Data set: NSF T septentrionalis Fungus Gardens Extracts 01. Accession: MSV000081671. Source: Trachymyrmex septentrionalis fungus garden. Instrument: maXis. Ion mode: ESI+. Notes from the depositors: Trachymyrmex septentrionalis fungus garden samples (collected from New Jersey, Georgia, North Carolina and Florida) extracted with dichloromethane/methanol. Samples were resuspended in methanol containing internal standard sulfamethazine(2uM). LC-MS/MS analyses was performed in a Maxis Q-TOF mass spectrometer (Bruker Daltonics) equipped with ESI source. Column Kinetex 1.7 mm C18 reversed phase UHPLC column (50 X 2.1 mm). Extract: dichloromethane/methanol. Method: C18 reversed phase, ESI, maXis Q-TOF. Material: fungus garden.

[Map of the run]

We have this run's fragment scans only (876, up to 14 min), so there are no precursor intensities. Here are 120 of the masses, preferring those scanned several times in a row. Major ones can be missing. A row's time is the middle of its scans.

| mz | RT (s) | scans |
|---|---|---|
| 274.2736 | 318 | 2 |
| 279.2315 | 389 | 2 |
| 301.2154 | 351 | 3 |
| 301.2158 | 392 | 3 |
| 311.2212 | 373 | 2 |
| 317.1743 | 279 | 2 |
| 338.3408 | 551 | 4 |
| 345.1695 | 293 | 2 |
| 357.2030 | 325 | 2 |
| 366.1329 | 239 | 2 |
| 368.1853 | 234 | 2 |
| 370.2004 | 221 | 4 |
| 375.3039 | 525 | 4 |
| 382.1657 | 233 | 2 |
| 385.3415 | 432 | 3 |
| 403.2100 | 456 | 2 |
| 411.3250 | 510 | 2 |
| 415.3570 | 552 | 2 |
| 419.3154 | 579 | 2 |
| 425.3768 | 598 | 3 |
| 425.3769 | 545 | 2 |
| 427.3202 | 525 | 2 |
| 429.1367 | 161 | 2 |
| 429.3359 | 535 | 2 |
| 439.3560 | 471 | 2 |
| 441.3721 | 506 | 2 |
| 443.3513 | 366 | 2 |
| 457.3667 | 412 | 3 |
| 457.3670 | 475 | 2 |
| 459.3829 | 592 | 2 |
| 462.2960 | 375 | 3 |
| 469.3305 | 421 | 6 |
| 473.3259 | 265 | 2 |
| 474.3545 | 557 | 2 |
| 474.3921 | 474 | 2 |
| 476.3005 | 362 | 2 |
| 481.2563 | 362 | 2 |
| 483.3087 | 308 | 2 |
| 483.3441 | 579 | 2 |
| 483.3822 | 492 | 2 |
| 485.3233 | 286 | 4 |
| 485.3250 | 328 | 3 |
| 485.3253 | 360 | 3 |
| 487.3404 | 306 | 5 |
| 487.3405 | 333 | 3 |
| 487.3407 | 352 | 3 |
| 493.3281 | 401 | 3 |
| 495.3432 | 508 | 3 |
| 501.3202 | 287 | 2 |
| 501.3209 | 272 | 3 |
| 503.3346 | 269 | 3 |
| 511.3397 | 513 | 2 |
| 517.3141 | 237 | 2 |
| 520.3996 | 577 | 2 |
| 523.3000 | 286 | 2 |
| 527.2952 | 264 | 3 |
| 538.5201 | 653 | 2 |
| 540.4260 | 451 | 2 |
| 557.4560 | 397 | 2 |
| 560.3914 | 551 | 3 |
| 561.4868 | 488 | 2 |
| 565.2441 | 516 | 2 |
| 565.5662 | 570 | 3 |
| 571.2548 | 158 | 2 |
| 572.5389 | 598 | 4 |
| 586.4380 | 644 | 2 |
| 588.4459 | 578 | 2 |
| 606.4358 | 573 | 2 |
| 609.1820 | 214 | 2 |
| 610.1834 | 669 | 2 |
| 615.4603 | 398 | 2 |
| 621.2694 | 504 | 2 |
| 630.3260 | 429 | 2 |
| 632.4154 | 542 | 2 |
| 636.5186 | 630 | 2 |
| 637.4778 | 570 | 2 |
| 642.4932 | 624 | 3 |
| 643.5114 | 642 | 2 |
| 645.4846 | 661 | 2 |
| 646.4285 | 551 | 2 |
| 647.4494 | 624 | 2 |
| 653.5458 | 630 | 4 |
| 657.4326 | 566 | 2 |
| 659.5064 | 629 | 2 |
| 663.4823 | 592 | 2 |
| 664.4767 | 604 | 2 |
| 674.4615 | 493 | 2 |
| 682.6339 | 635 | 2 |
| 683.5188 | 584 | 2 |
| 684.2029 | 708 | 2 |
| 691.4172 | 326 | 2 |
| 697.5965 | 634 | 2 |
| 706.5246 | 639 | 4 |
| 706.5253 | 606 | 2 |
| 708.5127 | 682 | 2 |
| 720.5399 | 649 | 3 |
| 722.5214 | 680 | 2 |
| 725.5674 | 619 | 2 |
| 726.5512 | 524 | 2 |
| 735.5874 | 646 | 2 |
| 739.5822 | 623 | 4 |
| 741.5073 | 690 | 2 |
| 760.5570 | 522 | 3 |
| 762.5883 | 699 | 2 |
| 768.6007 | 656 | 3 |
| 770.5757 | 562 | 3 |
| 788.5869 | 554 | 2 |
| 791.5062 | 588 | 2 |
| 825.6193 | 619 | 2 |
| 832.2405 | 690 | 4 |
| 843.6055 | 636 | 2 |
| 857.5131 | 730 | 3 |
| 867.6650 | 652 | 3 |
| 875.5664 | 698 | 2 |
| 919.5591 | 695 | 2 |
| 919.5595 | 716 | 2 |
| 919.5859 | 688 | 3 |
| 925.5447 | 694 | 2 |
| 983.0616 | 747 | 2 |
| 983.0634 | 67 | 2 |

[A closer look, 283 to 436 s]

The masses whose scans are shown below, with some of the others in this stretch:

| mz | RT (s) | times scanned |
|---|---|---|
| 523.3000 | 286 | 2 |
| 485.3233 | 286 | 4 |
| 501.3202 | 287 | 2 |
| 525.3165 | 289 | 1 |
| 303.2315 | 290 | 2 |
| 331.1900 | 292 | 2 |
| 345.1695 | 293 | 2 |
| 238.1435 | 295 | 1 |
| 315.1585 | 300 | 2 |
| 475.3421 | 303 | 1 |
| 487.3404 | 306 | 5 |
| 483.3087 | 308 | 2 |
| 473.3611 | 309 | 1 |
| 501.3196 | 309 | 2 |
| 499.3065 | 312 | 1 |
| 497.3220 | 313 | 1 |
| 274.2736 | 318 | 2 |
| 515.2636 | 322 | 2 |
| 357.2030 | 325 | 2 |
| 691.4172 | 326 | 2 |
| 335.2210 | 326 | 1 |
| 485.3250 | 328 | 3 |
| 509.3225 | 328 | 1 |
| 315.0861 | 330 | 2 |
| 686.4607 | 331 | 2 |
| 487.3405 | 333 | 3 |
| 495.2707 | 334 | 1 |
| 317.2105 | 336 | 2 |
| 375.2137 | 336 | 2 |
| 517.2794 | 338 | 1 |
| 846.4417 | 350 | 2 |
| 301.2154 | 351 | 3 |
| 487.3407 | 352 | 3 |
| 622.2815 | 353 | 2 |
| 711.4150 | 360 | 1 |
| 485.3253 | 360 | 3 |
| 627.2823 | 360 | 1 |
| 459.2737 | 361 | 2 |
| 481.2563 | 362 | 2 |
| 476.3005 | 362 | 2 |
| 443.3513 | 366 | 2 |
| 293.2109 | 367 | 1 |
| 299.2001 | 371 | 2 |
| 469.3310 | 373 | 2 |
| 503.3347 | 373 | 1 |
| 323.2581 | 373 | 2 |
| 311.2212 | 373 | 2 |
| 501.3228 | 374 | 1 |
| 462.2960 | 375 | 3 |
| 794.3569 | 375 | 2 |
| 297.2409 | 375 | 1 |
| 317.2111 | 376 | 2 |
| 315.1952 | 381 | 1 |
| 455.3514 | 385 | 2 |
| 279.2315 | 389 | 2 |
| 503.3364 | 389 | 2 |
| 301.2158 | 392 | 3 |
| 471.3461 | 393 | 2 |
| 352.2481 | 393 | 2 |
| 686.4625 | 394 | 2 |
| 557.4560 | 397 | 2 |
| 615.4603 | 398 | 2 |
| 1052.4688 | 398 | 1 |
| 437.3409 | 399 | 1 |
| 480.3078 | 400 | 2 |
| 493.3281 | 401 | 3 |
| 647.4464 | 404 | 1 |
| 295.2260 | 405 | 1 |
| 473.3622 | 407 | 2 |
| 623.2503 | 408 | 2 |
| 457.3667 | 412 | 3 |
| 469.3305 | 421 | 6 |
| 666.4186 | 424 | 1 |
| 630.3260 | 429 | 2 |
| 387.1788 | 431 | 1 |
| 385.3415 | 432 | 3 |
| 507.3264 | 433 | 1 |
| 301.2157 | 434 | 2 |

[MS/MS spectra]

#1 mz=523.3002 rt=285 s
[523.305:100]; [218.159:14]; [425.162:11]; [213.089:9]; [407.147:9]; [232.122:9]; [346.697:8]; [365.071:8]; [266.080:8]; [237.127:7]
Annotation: Best ion formula, uncertain: C30H44NaO6+. Another ion of the same compound would help confirm this.

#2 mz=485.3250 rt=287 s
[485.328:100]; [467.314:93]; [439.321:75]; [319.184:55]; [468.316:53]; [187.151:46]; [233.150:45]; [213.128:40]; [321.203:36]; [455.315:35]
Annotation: The ion is C30H45O5+. Much of the strong signal is not assigned to this ion.

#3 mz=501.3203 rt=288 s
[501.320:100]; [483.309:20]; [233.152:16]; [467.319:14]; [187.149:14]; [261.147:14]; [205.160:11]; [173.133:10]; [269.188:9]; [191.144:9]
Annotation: The ion is C30H45O6+.

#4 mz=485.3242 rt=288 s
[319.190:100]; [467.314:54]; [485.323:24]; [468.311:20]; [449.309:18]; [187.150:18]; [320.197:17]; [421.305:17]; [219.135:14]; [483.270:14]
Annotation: Best ion formula, uncertain: C30H45O5+. A better scan would help confirm this.

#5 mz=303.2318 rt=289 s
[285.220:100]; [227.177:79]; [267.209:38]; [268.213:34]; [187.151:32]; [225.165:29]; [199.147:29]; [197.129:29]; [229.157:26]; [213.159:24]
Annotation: The ion is C20H31O2+.

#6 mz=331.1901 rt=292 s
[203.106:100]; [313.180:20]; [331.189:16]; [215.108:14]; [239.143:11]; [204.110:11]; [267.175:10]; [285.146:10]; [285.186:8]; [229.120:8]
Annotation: Likely 15-Hydroxy-7-oxodehydroabietic acid, CC(C)(O)c1ccc2c(c1)C(=O)CC1C(C)(C(=O)O)CCCC21C or a close isomer (C20H26O4, [M+H]+). Likely class: Prenol lipids.
Structure candidates for C20H26O4 [M+H]+, most likely first: 15-Hydroxy-7-oxodehydroabietic acid, CC(C)(O)c1ccc2c(c1)C(=O)CC1C(C)(C(=O)O)CCCC21C (0.28); something else (0.72)
Assigned peaks: 203.106: C13H15O2+ loss of C7H12O2; 239.143: C17H19O+ loss of C3H8O3; 267.175: C19H23O+ loss of CH2O2 + H2O; 285.186: C19H25O2+ loss of CH2O2; 313.180: C20H25O3+ loss of H2O; 331.189: C20H27O4+ (precursor)

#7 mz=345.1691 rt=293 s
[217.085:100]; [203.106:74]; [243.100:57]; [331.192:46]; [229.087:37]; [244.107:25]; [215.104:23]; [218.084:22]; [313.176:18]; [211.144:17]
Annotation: The ion is C20H25O5+.

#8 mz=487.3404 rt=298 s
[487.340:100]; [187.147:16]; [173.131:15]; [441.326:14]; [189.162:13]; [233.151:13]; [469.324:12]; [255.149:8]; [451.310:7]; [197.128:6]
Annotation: Best ion formula, uncertain: C30H47O5+.

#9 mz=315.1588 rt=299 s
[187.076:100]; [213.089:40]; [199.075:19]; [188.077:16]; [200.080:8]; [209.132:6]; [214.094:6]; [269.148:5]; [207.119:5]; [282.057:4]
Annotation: Likely formula C19H22O4 ([M+H]+, ion C19H23O4+). A better scan would help confirm this.
Assigned peaks: 187.076: C12H11O2+ loss of C7H12O2; 199.075: C13H11O2+ loss of C6H12O2; 209.132: C16H17+ loss of C3H6O4

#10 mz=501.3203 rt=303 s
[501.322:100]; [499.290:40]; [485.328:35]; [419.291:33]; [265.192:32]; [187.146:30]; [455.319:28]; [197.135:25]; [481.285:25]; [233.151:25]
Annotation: The ion is C30H45O6+. A better scan would help confirm this. Much of the strong signal is not assigned to this ion.

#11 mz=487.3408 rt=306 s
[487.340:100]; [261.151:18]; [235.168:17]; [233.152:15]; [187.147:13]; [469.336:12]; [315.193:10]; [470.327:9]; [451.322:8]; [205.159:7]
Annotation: Best ion formula, uncertain: C30H47O5+. A better scan would help confirm this.

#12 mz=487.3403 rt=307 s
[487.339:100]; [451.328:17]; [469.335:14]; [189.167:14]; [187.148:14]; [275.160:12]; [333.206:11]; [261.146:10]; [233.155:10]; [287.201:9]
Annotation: Best ion formula, uncertain: C30H47O5+.

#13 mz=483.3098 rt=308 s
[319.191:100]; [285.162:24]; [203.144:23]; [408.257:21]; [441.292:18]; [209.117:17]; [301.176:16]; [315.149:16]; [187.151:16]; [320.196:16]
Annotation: Best ion formula, uncertain: C30H43O5+. Another ion of the same compound would help confirm this. Much of the strong signal is not assigned to this ion.

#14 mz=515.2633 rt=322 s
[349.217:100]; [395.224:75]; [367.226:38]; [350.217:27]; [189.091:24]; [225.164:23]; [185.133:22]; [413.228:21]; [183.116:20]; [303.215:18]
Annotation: Best ion formula, uncertain: C29H39O8+.

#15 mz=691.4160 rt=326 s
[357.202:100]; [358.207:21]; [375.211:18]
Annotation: The ion is C40H60NaO8+.
Assigned peaks: 357.202: C20H30NaO4+; 375.211: C29H27+

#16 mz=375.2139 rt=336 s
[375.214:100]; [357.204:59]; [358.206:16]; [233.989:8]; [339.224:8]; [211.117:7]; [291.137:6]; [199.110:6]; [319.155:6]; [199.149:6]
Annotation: Likely formula C20H32O5 ([M+Na]+, ion C20H32NaO5+). Likely class: Fatty Acyls.
Structure candidates for C20H32O5 [M+Na]+, most likely first: Prostaglandin E2, CCCCCC(O)C=CC1C(O)CC(=O)C1CC=CCCCC(=O)O (0.32); PGI2, CCCCCC(O)C=CC1C(O)CC2OC(=CCCCC(=O)O)CC21 (0.16); PGD2 (LMFA03010004), CCCCCC(O)C=CC1C(=O)CC(O)C1CC=CCCCC(=O)O (0.13); Prostaglandin H2, CCCCCC(O)C=CC1C2CC(OO2)C1CC=CCCCC(=O)O (0.04); something else (0.35)
Assigned peaks: 199.110: C12H16NaO+ loss of C8H16O4; 199.149: C15H19+; 357.204: C20H30NaO4+ loss of H2O; 375.214: C20H32NaO5+ (precursor)

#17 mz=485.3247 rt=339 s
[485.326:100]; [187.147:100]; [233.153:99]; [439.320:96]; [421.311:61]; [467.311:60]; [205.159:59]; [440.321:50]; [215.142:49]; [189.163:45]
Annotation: The ion is C30H45O5+.
Assigned peaks: 187.147: C14H19+; 205.159: C14H21O+; 215.142: C15H19O+; 233.153: C15H21O2+; 421.311: C29H41O2+ loss of CH2O2 + H2O; 439.320: C29H43O3+ loss of CH2O2; 485.326: C30H45O5+ (precursor)

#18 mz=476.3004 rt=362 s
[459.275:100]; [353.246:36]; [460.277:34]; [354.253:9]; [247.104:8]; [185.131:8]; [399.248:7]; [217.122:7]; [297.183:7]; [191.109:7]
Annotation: Likely formula C27H38O6 ([M+NH4]+, ion C27H42NO6+).
Structure candidates for C27H38O6 [M+NH4]+, most likely first: CC(=O)OC1CCC2(C)C(CCC3(C)C2C=C(C)C2(C)C(O)=C(C)C(=O)C23C(=O)O)C1(C)C (0.18); something else (0.82)
Assigned peaks: 217.122: C14H17O2+; 353.246: C24H33O2+ loss of C3H9NO4; 459.275: C27H39O6+ loss of NH3

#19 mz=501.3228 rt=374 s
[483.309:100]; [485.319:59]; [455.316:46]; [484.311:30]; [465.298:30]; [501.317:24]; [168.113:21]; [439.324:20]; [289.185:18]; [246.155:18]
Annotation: Best ion formula, uncertain: C30H45O6+. A better scan would help confirm this. Much of the strong signal is not assigned to this ion.

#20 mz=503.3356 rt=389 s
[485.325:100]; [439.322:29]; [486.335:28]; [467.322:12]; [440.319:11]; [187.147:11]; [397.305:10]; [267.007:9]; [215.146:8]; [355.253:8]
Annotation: The ion is C30H47O6+.
Structure candidates for C30H46O6 [M+H]+, most likely first: Medicagenic acid, CC1(C)CCC2(C(=O)O)CCC3(C)C(=CCC4C5(C)CC(O)C(O)C(C)(C(=O)O)C5CCC43C)C2C1 (0.09); CC1(C)CCC2(C(=O)O)C(O)CC3(C)C(C(=O)CC4C5(C)CCC(=O)OC(C)(C)C5CCC43C)C2C1 (0.04); ilexgeninA, CC1CCC2(C(=O)O)CCC3(C)C(=CCC4C5(C)CCC(O)C(C)(C(=O)O)C5CCC43C)C2C1(C)O (0.03); something else (0.84)
Assigned peaks: 187.147: C14H19+; 439.322: C29H43O3+ loss of CH2O2 + H2O; 485.325: C30H45O5+ loss of H2O; 486.335: C30H46O5+•

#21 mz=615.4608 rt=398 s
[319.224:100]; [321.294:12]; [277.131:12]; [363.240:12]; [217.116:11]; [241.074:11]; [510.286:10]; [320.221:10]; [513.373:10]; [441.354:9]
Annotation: Best ion formula, uncertain: C36H64NaO6+. A better scan would help confirm this.
Assigned peaks: 319.224: C18H32NaO3+; 441.354: C24H50NaO5+ loss of C12H14O

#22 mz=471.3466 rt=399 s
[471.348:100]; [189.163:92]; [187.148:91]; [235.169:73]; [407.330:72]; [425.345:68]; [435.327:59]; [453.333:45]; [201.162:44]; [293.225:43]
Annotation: The ion is C30H47O4+.

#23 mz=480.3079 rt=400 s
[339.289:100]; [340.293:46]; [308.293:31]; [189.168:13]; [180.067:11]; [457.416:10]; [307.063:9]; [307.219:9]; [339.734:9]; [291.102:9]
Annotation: LPE 18:1, C23H46NO7P, [M+H]+; lysophosphatidylethanolamine by its class-specific fragments. The chain is known only by its carbons and double bonds.
Assigned peaks: 339.289: C21H39O3+ loss of C2H8NO4P

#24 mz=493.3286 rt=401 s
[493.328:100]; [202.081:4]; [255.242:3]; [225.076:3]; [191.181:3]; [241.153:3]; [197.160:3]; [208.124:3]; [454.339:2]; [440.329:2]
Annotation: Best ion formula, uncertain: C30H46NaO4+. A better scan would help confirm this.

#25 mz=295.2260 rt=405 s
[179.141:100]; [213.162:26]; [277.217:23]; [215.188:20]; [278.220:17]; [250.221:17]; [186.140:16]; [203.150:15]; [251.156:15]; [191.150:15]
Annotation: The ion is C18H31O3+. A better scan would help confirm this. Much of the strong signal is not assigned to this ion.

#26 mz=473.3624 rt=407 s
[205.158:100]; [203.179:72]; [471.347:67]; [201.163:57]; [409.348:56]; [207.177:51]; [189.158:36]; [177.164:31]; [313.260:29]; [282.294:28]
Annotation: The ion is C30H49O4+.

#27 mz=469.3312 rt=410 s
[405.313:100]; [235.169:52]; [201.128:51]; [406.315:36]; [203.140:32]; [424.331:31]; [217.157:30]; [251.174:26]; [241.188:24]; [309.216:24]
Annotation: The ion is C30H45O4+. Much of the strong signal is not assigned to this ion.

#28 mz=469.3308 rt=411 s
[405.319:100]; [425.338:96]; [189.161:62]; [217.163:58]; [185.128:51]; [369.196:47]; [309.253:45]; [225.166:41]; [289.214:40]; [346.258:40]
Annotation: Best ion formula, uncertain: C30H45O4+. Much of the strong signal is not assigned to this ion.

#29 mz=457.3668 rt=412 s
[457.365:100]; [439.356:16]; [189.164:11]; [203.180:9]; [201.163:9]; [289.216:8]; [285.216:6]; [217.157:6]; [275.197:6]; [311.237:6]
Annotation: The ion is C30H49O3+.

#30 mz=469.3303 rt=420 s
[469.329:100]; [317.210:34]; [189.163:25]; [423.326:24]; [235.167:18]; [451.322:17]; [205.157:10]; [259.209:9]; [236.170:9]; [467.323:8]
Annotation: The ion is C30H45O4+.

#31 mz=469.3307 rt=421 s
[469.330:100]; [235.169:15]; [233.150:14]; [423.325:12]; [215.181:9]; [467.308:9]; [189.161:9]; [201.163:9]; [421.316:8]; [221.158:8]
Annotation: The ion is C30H45O4+.

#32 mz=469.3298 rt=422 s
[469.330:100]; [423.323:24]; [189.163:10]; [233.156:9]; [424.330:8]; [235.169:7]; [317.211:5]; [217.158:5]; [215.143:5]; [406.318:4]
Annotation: The ion is C30H45O4+. A better scan would help confirm this.

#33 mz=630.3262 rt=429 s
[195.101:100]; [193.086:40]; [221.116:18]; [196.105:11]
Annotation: Likely formula C34H44O10 ([M+NH4]+, ion C34H48NO10+).
Structure candidates for C34H44O10 [M+NH4]+, most likely first: CC=Cc1cc(OC)c(OC(C)Cc2cc(OC)c(OC(C)C(O)c3cc(OC)c(OC)c(OC)c3)c(OC)c2)c(OC)c1 (in silico) (0.12); something else (0.88)
Assigned peaks: 193.086: C11H13O3+; 195.101: C11H15O3+; 221.116: C13H17O3+

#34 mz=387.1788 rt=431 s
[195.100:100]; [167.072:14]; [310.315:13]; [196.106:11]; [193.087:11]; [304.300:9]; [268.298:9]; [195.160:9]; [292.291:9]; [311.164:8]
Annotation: Best ion formula, uncertain: C22H27O6+. A better scan would help confirm this.

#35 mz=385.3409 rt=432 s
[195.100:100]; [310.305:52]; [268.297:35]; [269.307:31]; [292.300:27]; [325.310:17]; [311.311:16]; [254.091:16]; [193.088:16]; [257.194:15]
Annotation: Best ion formula, uncertain: C22H45N2O3+. A better scan would help confirm this.

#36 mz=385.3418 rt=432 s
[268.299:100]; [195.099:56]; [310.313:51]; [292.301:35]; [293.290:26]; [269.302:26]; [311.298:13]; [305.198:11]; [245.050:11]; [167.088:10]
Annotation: Best ion formula, uncertain: C22H45N2O3+.

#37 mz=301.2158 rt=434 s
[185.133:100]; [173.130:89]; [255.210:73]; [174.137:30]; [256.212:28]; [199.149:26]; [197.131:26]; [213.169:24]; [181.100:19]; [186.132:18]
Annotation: The ion is C20H29O2+. A better scan would help confirm this. Much of the strong signal is not assigned to this ion.

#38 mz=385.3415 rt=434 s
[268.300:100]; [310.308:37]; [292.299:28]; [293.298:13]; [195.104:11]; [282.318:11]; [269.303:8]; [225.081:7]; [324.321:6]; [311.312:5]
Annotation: Best ion formula, uncertain: C22H45N2O3+. A better scan would help confirm this.
Assigned peaks: 268.300: C18H38N+ loss of C4H7NO3; 292.299: C20H38N+ loss of C2H7NO3

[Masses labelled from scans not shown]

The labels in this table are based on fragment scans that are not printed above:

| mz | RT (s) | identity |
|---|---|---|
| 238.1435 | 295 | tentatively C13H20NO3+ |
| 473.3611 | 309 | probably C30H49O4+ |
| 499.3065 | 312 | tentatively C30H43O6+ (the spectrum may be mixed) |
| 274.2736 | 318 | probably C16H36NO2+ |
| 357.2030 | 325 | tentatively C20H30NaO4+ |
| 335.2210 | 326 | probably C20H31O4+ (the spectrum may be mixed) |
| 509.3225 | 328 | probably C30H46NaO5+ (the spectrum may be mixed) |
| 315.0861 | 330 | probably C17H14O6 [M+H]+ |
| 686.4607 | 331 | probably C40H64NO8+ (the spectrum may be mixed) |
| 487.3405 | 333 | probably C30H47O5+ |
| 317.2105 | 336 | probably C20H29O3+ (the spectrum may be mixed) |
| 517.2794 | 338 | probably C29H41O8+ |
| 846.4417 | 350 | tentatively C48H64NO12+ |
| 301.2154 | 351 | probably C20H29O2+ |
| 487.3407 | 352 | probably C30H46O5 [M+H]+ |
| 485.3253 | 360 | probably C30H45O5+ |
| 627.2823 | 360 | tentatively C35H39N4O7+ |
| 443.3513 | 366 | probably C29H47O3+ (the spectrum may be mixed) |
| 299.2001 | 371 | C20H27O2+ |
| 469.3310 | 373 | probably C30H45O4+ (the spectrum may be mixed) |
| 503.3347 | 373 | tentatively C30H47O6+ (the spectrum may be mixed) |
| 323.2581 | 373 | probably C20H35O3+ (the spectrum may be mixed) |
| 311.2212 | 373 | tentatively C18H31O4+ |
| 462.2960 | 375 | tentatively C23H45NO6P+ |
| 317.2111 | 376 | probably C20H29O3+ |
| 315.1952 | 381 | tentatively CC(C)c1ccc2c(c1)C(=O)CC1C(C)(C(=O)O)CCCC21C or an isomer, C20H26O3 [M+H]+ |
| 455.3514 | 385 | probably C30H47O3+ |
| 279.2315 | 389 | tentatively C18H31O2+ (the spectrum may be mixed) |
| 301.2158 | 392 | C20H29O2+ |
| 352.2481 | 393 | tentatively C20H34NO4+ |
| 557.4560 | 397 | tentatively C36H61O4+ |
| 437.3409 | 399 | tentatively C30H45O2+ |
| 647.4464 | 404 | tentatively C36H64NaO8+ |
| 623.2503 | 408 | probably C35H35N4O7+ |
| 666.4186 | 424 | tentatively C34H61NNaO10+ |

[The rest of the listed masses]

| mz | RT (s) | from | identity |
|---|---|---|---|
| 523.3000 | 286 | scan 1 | tentatively C30H44NaO6+ |
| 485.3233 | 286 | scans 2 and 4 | probably C30H45O5+ (the spectrum may be mixed) |
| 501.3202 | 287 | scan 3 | probably C30H45O6+ |
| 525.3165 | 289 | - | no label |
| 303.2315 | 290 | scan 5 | probably C20H31O2+ |
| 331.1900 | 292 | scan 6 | likely 15-Hydroxy-7-oxodehydroabietic acid or an isomer, C20H26O4 [M+H]+ |
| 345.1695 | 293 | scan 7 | probably C20H25O5+ |
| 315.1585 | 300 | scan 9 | probably C19H22O4 [M+H]+ |
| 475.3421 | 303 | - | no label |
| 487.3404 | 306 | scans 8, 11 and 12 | tentatively C30H47O5+ |
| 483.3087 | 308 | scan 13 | tentatively C30H43O5+ (the spectrum may be mixed) |
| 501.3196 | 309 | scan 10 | probably C30H45O6+ (the spectrum may be mixed) |
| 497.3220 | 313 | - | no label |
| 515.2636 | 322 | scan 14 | tentatively C29H39O8+ |
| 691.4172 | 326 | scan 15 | C40H60NaO8+ |
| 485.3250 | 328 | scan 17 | C30H45O5+ |
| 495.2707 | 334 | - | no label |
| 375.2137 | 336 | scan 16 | probably C20H32O5 [M+Na]+ |
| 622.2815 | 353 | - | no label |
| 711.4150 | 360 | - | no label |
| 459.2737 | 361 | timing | probably [M+H]+ of the molecule that gives 476.3005 (C27H38O6) |
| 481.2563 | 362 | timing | probably [M+Na]+ of the molecule that gives 476.3005 (C27H38O6) |
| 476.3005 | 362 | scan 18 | probably C27H38O6 [M+NH4]+ |
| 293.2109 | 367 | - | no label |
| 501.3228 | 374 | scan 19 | tentatively C30H45O6+ (the spectrum may be mixed) |
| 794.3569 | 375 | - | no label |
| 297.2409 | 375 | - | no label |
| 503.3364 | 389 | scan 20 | C30H47O6+ |
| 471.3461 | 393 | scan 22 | probably C30H47O4+ |
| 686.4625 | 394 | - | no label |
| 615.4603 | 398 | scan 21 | tentatively C36H64NaO6+ |
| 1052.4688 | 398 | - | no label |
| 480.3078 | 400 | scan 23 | LPE 18:1, C23H46NO7P [M+H]+ |
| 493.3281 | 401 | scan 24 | tentatively C30H46NaO4+ |
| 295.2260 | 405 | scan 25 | probably C18H31O3+ (the spectrum may be mixed) |
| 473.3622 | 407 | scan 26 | probably C30H49O4+ |
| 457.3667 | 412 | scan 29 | probably C30H49O3+ |
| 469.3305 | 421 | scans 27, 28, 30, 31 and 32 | probably C30H45O4+ (the spectrum may be mixed) |
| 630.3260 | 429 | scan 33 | probably C34H44O10 [M+NH4]+ |
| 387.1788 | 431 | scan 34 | tentatively C22H27O6+ |
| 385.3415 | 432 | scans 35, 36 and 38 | tentatively C22H45N2O3+ |
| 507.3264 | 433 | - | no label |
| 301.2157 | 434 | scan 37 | probably C20H29O2+ (the spectrum may be mixed) |

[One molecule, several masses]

- At 362 s, 3 masses probably come from one molecule, C27H38O6: 476.3005 [M+NH4]+, 459.2737 [M+H]+ and 481.2563 [M+Na]+.